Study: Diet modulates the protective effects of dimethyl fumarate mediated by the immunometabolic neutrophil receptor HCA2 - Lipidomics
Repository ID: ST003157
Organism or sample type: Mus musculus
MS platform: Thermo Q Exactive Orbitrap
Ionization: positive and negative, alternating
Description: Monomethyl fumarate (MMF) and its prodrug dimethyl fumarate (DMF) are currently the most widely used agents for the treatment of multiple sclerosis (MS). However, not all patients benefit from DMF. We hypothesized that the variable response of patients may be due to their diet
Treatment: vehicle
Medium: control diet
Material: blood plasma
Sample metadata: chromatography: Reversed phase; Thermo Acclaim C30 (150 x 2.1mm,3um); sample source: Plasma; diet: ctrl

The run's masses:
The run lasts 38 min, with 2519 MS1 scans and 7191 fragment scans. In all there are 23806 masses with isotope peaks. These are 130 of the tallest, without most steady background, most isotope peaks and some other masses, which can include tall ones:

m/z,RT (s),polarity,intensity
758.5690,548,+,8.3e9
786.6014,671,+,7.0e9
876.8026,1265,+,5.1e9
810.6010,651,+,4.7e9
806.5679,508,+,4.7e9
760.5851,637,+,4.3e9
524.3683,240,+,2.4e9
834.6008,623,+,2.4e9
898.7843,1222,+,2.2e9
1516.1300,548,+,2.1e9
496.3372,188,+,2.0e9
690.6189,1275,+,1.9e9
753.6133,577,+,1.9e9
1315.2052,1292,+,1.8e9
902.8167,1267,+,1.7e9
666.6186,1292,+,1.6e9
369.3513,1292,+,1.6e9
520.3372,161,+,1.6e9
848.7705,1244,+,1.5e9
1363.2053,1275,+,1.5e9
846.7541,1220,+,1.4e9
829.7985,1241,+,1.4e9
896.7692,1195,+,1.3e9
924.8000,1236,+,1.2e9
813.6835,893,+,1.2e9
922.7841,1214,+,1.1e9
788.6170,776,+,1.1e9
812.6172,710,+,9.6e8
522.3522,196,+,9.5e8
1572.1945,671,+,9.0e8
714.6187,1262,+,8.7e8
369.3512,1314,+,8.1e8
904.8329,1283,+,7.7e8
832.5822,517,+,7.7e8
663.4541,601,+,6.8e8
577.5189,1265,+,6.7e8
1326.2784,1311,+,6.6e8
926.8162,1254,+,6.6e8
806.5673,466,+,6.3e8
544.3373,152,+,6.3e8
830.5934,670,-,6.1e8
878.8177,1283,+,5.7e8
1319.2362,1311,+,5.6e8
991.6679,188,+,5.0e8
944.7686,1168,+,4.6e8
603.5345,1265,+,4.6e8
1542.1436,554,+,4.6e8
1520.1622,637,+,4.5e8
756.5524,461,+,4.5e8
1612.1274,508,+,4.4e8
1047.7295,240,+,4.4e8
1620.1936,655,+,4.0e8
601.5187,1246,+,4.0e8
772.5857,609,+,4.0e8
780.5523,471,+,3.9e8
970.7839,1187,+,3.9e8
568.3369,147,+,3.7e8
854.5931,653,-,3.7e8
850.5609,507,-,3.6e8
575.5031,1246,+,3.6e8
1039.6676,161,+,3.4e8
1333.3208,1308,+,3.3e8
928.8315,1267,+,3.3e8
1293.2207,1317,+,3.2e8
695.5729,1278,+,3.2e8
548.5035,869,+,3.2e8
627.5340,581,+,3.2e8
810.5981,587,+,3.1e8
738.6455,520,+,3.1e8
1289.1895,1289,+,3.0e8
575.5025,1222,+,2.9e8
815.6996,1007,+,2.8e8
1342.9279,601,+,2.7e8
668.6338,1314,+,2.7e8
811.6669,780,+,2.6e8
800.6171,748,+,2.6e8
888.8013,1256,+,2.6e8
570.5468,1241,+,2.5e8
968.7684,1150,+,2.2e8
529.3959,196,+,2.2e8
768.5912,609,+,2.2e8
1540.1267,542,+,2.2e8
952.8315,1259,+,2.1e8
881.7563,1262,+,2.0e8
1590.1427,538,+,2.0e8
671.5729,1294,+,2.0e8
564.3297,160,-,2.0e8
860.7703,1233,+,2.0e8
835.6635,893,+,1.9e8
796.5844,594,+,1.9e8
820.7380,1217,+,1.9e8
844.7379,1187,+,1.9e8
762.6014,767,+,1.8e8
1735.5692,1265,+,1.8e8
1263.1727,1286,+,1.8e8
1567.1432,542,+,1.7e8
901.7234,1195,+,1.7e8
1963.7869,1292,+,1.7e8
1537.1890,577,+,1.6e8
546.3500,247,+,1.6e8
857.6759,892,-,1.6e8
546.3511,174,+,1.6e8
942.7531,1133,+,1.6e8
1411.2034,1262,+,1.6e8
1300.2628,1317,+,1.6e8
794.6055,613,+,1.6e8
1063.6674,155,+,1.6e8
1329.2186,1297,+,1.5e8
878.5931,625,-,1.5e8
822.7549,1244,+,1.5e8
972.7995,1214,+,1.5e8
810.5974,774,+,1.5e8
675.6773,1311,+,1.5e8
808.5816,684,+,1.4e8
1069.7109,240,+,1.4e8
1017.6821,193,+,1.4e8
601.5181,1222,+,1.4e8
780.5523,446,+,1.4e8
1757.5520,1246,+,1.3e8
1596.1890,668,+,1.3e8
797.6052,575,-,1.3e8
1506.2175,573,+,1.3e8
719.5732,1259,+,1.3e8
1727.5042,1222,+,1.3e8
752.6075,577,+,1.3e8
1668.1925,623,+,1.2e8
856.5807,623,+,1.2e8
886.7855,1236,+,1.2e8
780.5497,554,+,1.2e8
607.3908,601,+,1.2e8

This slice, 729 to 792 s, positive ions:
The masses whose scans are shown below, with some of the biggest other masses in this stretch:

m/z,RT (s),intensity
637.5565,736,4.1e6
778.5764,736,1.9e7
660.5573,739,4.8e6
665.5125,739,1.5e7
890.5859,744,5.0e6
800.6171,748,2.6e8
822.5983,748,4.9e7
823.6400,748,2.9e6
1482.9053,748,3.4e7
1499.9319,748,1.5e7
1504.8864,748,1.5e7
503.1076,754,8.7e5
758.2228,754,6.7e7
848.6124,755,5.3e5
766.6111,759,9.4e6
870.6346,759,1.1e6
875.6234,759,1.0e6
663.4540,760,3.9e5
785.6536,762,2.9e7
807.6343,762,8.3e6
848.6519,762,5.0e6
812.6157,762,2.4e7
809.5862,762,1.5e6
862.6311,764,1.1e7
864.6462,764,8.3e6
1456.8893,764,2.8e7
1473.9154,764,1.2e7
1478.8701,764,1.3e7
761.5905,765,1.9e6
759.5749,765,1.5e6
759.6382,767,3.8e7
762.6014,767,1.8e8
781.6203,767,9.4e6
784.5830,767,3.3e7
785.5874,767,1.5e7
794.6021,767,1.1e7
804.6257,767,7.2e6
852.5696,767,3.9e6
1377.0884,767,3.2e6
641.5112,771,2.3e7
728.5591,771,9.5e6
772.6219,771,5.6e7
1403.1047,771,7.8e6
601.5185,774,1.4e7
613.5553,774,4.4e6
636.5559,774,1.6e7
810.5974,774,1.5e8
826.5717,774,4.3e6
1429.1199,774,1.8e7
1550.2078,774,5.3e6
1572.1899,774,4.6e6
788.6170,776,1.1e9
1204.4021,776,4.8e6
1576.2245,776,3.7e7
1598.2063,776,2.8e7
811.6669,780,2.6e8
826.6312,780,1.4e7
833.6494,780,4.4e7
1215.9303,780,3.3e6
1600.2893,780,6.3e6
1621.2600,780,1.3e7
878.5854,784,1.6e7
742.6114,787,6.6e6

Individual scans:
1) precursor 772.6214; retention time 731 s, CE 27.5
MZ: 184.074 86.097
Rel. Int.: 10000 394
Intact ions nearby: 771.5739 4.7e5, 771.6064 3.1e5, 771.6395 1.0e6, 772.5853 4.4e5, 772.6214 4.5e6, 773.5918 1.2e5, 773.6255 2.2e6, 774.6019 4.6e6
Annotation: [M+H]+ of PC O-36:2, C44H86NO7P (rule-based lipid annotation).
Peaks:
184.074: C5H15NO4P+

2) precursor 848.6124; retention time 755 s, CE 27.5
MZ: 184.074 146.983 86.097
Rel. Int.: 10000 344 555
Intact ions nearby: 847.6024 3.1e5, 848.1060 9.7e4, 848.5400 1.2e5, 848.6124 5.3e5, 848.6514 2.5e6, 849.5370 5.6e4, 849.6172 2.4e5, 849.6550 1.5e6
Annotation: Best ion formula, uncertain: C49H87NO8P+. The spectrum may be mixed.
Peaks:
86.097: C5H12N+
184.074: C5H15NO4P+

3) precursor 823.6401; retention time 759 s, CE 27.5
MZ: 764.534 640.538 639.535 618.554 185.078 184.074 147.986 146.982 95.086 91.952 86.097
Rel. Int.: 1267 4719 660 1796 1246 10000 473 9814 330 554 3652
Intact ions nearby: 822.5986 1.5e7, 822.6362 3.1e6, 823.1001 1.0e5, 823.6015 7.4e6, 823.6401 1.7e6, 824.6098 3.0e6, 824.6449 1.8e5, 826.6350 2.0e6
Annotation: Likely the lipid PC O-40:5 (C48H88NO7P, [M+H]+). What was isolated is the M+1 isotope of that ion. Confidence 0.88. The spectrum may be mixed.

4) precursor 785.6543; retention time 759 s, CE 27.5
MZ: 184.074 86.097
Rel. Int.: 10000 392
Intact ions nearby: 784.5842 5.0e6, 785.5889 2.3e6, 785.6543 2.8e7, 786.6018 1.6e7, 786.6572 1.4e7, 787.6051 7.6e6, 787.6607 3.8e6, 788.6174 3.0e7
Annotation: Ion C45H90N2O6P+, likely [M+H]+ of C45H89N2O6P; structure open. Confidence 0.86.
Peaks:
184.074: C5H15NO4P+

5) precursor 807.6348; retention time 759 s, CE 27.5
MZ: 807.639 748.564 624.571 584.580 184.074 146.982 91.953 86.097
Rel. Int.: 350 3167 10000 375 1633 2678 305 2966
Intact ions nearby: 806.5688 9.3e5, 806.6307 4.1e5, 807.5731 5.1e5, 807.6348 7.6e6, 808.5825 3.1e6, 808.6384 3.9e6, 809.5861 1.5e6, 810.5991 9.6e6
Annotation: Comes out with scan 4, and together they fit one molecule, C45H89N2O6P, as [M+H]+ there and [M+Na]+ here. [M+Na]+ of SM 40:2;O2, C45H89N2O6P. Confidence 0.93.
Peaks:
86.097: C5H12N+
146.982: C2H5NaO4P+
748.564: C42H80NNaO6P+ (loss of C3H9N)
807.639: precursor

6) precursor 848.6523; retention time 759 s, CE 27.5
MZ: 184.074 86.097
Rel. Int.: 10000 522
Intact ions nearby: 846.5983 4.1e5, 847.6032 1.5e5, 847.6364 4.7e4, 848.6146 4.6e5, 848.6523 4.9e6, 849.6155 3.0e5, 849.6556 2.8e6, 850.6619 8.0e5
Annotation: ether phosphatidylcholine; PC O-42:6; C50H90NO7P; [M+H]+.
Peaks:
86.097: C5H12N+
184.074: C5H15NO4P+

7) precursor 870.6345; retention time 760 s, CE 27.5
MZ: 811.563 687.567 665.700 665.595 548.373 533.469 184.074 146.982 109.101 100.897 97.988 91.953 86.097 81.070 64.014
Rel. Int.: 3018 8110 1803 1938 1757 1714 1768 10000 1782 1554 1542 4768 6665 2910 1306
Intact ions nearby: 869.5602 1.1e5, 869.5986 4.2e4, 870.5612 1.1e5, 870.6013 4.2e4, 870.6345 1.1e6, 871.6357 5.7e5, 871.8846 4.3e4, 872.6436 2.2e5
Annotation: Elutes with scan 6, and the two masses fit one molecule, C50H90NO7P, as [M+H]+ there and [M+Na]+ here. Tentatively the lipid PC O-42:6 (C50H90NO7P, [M+Na]+). Confidence 0.55.
Peaks:
81.070: C6H9+
86.097: C5H12N+
97.988: C3NO3+
109.101: C8H13+
146.982: C2H5NaO4P+
811.563: C47H81NaO7P+ (loss of C3H9N)

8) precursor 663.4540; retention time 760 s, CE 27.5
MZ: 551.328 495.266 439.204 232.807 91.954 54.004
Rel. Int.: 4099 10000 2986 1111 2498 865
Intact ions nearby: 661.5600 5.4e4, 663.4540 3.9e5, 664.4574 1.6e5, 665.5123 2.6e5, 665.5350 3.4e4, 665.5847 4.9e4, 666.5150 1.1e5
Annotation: Likely Tris(2,4-di-tert-butylphenyl)phosphate, CC(C)(C)c1ccc(OP(=O)(Oc2ccc(C(C)(C)C)cc2C(C)(C)C)Oc2ccc(C(C)(C)C)cc2C(C)(C)C)c(C(C)(C)C)c1 or a close isomer (C42H63O4P, [M+H]+). Confidence 0.72. Class: Organic phosphoric acids and derivatives.
Chance of each structure for C42H63O4P [M+H]+:
Tris(2,4-di-tert-butylphenyl)phosphate, CC(C)(C)c1ccc(OP(=O)(Oc2ccc(C(C)(C)C)cc2C(C)(C)C)Oc2ccc(C(C)(C)C)cc2C(C)(C)C)c(C(C)(C)C)c1 0.38
tris(3,5-ditert-butylphenyl) phosphate, CC(C)(C)c1cc(OP(=O)(Oc2cc(C(C)(C)C)cc(C(C)(C)C)c2)Oc2cc(C(C)(C)C)cc(C(C)(C)C)c2)cc(C(C)(C)C)c1 0.04
other 0.58
Peaks:
439.204: C26H32O4P+
495.266: C30H40O4P+
551.328: C34H48O4P+

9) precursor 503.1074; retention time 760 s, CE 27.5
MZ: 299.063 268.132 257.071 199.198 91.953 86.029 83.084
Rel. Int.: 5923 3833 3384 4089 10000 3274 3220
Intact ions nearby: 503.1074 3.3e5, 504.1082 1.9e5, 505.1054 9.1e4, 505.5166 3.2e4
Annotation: Likely siloxane background ion. This scan alone may not settle the call. Confidence 0.93.

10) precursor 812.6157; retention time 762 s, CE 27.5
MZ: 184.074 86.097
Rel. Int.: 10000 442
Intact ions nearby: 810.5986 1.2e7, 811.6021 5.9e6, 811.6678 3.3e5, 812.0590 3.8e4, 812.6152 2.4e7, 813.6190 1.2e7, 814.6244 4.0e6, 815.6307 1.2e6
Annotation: Ion C46H87NO8P+, likely [M+H]+ of C46H86NO8P; structure open. Confidence 0.74.
Peaks:
86.097: C5H12N+
184.074: C5H15NO4P+

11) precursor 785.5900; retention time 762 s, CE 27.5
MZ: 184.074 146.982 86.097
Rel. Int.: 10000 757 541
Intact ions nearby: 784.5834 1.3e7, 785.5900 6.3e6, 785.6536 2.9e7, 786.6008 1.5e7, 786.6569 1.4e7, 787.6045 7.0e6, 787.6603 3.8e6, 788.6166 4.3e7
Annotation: Best ion formula, uncertain: C42H84NNaO8P+. What was isolated is the M+1 isotope of that ion. Confidence 0.71. The spectrum may be mixed.

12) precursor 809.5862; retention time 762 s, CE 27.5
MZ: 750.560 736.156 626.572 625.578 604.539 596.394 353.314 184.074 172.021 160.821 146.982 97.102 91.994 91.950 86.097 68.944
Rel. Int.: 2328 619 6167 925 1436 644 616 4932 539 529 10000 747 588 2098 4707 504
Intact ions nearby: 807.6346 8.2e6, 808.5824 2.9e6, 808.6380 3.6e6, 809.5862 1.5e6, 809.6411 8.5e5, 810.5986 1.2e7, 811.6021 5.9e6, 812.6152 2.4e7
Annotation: Best ion formula, uncertain: C46H83NO8P+. What was isolated is the M+1 isotope of that ion. Confidence 0.71.

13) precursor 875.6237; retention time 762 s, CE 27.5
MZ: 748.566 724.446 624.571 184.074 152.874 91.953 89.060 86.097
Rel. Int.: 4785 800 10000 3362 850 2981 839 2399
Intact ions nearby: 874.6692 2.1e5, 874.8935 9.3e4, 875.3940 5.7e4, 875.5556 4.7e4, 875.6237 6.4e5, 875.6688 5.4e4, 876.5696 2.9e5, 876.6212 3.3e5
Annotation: Best ion formula, uncertain: C48H89N2NaO8P+. This ion alone may not settle the call. Confidence 0.79.
Peaks:
86.097: C5H12N+

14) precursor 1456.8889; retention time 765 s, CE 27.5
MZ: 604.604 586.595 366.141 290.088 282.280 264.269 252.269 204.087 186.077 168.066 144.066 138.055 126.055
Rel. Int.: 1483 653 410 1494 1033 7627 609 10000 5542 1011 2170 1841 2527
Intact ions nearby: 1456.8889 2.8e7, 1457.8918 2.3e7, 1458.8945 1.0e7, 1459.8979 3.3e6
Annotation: Ion C71H130N3O27+, likely [M+H]+ of C71H129N3O27; structure open. Confidence 0.88. Class: Sphingolipids.
Chance of each structure for C71H129N3O27 [M+H]+:
CCCCCCCCCCCCCC=CC(O)C(COC1OC(CO)C(OC2OC(CO)C(OC3OC(CO)C(O)C(O)C3NC(C)=O)C(OC3(C(=O)O)CC(O)C(NC(=O)CO)C(C(O)C(O)CO)O3)C2O)C(O)C1O)NC(=O)CCCCCCCCCCCCCCCCCCCCC 0.46
other 0.54
Peaks:
126.055: C6H8NO2+
138.055: C7H8NO2+
144.066: C6H10NO3+
168.066: C8H10NO3+
186.077: C8H12NO4+
204.087: C8H14NO5+
252.269: C17H34N+
264.269: C18H34N+
282.280: C18H36NO+
290.088: C11H16NO8+
366.141: C14H24NO10+

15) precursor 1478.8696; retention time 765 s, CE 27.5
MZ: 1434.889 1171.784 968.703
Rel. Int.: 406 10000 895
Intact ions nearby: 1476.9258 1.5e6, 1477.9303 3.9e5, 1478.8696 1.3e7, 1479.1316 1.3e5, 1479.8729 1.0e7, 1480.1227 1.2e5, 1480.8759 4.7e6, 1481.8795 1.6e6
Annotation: Appears at about the same time as scan 14, and together they fit one molecule, C71H129N3O27, as [M+H]+ there and [M+Na]+ here. The ion is then C71H129N3NaO27+.
Chance of each structure for C71H129N3O27 [M+Na]+:
CCCCCCCCCCCCCC=CC(O)C(COC1OC(CO)C(OC2OC(CO)C(OC3OC(CO)C(O)C(O)C3NC(C)=O)C(OC3(C(=O)O)CC(O)C(NC(=O)CO)C(C(O)C(O)CO)O3)C2O)C(O)C1O)NC(=O)CCCCCCCCCCCCCCCCCCCCC 0.46
other 0.54
Peaks:
1434.889: C70H129N3NaO25+ (loss of CO2)

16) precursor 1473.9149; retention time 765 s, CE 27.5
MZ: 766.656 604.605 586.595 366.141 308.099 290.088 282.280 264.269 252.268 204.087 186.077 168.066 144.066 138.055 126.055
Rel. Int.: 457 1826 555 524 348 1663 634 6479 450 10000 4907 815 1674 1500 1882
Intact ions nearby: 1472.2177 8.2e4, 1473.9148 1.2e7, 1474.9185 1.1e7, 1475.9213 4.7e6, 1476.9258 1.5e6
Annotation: Appears at about the same time as scan 14, and together they fit one molecule, C71H129N3O27, as [M+H]+ there and [M+NH4]+ here. That would make the ion C71H133N4O27+.
Peaks:
126.055: C6H8NO2+
138.055: C7H8NO2+
144.066: C6H10NO3+
168.066: C8H10NO3+
186.077: C8H12NO4+
204.087: C8H14NO5+
252.268: C17H34N+
264.269: C18H34N+
282.280: C18H36NO+
290.088: C11H16NO8+
366.141: C14H24NO10+

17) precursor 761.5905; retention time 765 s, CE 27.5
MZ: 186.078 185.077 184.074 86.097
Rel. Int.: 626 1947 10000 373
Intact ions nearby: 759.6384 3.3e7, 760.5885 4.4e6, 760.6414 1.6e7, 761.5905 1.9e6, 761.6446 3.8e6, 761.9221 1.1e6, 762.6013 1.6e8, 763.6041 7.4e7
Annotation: Likely the lipid PC 34:1 (C42H82NO8P, [M+H]+). What was isolated is the M+1 isotope of that ion. Confidence 0.85. The spectrum may be mixed.

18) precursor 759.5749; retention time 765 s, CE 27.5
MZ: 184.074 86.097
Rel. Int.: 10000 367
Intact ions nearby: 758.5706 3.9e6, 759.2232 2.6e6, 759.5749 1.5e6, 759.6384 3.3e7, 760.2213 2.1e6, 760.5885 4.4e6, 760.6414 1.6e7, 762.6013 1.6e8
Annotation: Likely the lipid PC 34:2 (C42H80NO8P, [M+H]+). What was isolated is the M+1 isotope of that ion. Confidence 0.75. The spectrum may be mixed.

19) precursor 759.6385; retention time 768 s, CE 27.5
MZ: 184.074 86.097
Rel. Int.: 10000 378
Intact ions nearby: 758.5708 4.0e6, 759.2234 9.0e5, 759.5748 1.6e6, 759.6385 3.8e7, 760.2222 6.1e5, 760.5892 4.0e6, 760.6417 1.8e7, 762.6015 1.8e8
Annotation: [M+H]+ of SM 38:1;O2, C43H87N2O6P. Confidence 0.93.
Peaks:
184.074: C5H15NO4P+

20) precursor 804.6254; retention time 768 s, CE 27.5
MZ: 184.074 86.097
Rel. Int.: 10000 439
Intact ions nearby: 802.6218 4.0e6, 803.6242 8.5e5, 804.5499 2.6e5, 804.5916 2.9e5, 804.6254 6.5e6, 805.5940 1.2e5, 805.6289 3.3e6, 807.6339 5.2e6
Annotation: Best ion formula, uncertain: C48H87NO6P+. This ion alone may not settle the call. Confidence 0.79.
Peaks:
86.097: C5H12N+
184.074: C5H15NO4P+

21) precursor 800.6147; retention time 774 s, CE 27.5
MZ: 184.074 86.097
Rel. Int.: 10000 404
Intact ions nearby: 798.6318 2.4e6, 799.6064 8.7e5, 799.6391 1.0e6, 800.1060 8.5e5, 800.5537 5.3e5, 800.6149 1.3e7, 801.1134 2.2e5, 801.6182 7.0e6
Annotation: Ion formula C45H87NO8P+; adduct and structure open. Confidence 1.00. Class: Glycerophospholipids.
Peaks:
86.097: C5H12N+
184.074: C5H15NO4P+

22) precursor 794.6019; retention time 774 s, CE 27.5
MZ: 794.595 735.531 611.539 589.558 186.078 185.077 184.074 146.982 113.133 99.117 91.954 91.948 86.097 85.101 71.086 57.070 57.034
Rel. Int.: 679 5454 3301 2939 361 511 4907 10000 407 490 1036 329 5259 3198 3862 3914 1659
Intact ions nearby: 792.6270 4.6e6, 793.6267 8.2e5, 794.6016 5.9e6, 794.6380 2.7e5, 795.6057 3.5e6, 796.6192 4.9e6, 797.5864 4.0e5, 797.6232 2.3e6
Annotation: This mass peaks at the same time as that of scan 1, and together they fit one molecule, C44H86NO7P, as [M+H]+ there and [M+Na]+ here. [M+Na]+ of PC O-36:2, C44H86NO7P. This ion alone may not settle the call. Confidence 0.92.
Peaks:
57.034: C3H5O+
57.070: C4H9+
71.086: C5H11+
85.101: C6H13+
86.097: C5H12N+
99.117: C7H15+
113.133: C8H17+
146.982: C2H5NaO4P+
735.531: C41H77NaO7P+ (loss of C3H9N)

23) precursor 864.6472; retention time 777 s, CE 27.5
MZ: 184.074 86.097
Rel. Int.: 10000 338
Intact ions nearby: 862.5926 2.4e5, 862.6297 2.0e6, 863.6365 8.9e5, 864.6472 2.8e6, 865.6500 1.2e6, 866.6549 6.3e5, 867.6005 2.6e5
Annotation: Lipid: PC 42:5 (C50H90NO8P, [M+H]+).
Peaks:
184.074: C5H15NO4P+

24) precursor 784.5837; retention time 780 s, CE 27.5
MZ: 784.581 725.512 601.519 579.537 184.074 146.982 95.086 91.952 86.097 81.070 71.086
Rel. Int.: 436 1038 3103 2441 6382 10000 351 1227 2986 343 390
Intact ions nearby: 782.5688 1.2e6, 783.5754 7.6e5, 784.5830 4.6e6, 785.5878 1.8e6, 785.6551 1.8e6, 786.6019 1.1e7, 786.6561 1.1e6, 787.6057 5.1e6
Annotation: Tentative: PC 34:0 (C42H84NO8P, [M+Na]+). Belongs to phosphatidylcholine.
Peaks:
71.086: C5H11+
81.070: C6H9+
86.097: C5H12N+
95.086: C7H11+
146.982: C2H5NaO4P+
725.512: C39H75NaO8P+ (loss of C3H9N)
784.581: precursor

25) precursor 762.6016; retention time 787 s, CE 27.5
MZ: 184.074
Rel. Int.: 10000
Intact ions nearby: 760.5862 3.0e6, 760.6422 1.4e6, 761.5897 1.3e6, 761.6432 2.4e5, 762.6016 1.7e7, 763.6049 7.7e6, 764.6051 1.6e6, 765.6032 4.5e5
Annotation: Elutes with scan 24, and the two masses fit one molecule, C42H84NO8P, as [M+Na]+ there and [M+H]+ here. [M+H]+ of PC 34:0, C42H84NO8P. Confidence 0.93.
Peaks:
184.074: C5H15NO4P+

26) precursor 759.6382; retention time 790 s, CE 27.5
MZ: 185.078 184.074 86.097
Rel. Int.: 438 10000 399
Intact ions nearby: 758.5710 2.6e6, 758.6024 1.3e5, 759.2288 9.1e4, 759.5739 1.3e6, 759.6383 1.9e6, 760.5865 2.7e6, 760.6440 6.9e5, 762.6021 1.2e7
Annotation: [M+H]+ of SM 38:1;O2, C43H87N2O6P (rule-based lipid annotation).
Peaks:
184.074: C5H15NO4P+

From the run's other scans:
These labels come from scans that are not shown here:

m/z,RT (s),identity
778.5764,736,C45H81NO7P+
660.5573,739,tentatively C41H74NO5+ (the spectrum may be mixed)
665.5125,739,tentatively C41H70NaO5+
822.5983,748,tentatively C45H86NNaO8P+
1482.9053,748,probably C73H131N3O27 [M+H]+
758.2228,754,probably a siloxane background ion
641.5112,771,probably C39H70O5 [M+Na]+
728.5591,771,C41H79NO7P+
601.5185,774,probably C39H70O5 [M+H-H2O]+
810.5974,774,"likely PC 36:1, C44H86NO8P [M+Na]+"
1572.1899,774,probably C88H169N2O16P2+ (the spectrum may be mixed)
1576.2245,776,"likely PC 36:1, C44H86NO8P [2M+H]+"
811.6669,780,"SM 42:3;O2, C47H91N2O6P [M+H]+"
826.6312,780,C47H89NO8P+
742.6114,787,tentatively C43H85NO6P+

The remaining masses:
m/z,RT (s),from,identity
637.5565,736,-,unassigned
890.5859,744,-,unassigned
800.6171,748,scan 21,C45H87NO8P+
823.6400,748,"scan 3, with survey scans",probably an isotope peak of 822.6360
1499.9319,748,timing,probably [M+NH4]+ of the molecule that gives 1482.9053 (C73H131N3O27)
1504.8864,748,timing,probably [M+Na]+ of the molecule that gives 1482.9053 (C73H131N3O27)
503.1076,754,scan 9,probably a siloxane background ion
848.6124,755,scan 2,tentatively C49H87NO8P+ (the spectrum may be mixed)
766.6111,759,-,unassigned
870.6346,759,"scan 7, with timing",probably [M+Na]+ of the molecule that gives 848.6519 (PC O-42:6)
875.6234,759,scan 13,tentatively C48H89N2NaO8P+
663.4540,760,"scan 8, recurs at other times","likely Tris(2,4-di-tert-butylphenyl)phosphate or an isomer, C42H63O4P [M+H]+, usually a lab contaminant (perhaps background, or a peak's tail)"
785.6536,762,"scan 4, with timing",probably [M+H]+ of the molecule that gives 807.6343 (SM 40:2;O2)
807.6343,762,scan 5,"SM 40:2;O2, C45H89N2O6P [M+Na]+"
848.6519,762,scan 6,"PC O-42:6, C50H90NO7P [M+H]+"
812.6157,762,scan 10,probably C46H86NO8P [M+H]+
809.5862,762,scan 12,perhaps an isotope peak of C46H83NO8P+
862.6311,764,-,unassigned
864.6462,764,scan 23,"PC 42:5, C50H90NO8P [M+H]+"
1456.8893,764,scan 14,probably C71H129N3O27 [M+H]+
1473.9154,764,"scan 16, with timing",probably [M+NH4]+ of the molecule that gives 1456.8893 (C71H129N3O27)
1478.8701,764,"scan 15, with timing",probably [M+Na]+ of the molecule that gives 1456.8893 (C71H129N3O27)
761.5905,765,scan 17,perhaps an isotope peak of C42H83NO8P+
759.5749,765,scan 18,perhaps an isotope peak of C42H81NO8P+
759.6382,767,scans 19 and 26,"SM 38:1;O2, C43H87N2O6P [M+H]+"
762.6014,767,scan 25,"PC 34:0, C42H84NO8P [M+H]+"
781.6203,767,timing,probably [M+Na]+ of the molecule that gives 759.6382 (SM 38:1;O2)
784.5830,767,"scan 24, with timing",probably [M+Na]+ of the molecule that gives 762.6014 (PC 34:0)
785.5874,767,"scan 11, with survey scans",probably an isotope peak of 784.5830
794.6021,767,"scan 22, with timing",probably [M+Na]+ of the molecule that gives 772.6219 (PC O-36:2)
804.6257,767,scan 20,tentatively C48H87NO6P+
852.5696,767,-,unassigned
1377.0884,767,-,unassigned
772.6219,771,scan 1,"PC O-36:2, C44H86NO7P [M+H]+"
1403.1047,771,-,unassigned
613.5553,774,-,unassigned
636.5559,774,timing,probably [M+NH4]+ of the molecule that gives 641.5112 (C39H70O5)
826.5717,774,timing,probably [M+K]+ of the molecule that gives 810.5974 (likely PC 36:1)
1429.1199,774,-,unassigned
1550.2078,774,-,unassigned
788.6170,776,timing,probably [M+H]+ of the molecule that gives 810.5974 (likely PC 36:1)
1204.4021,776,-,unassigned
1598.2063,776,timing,probably [2M+Na]+ of the molecule that gives 810.5974 (likely PC 36:1)
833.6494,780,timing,probably [M+Na]+ of the molecule that gives 811.6669 (SM 42:3;O2)
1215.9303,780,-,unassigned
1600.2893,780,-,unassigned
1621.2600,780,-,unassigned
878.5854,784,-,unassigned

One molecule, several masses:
- At 748 s, 3 masses probably come from one molecule, C73H131N3O27: 1482.9053 [M+H]+, 1504.8864 [M+Na]+ and 1499.9319 [M+NH4]+.
- At 762 s, 2 masses probably come from one molecule, SM 40:2;O2 (C45H89N2O6P): 807.6343 [M+Na]+ and 785.6536 [M+H]+.
- At 762 s, 2 masses probably come from one molecule, PC O-42:6 (C50H90NO7P): 848.6519 [M+H]+ and 870.6346 [M+Na]+.
- At 764 s, 3 masses probably come from one molecule, C71H129N3O27: 1456.8893 [M+H]+, 1478.8701 [M+Na]+ and 1473.9154 [M+NH4]+.
- At 767 s, 2 masses probably come from one molecule, PC 34:0 (C42H84NO8P): 762.6014 [M+H]+ and 784.5830 [M+Na]+.
- At 767 s, 2 masses probably come from one molecule, SM 38:1;O2 (C43H87N2O6P): 759.6382 [M+H]+ and 781.6203 [M+Na]+.
- At 771 s, 2 masses probably come from one molecule, PC O-36:2 (C44H86NO7P): 772.6219 [M+H]+ and 794.6021 [M+Na]+.
- At 771 s, 2 masses probably come from one molecule, C39H70O5: 641.5112 [M+Na]+ and 636.5559 [M+NH4]+.
- At 774 s, 4 masses probably come from one molecule, likely PC 36:1 (C44H86NO8P): 810.5974 [M+Na]+, 788.6170 [M+H]+, 826.5717 [M+K]+ and 1598.2063 [2M+Na]+.
- At 780 s, 2 masses probably come from one molecule, SM 42:3;O2 (C47H91N2O6P): 811.6669 [M+H]+ and 833.6494 [M+Na]+.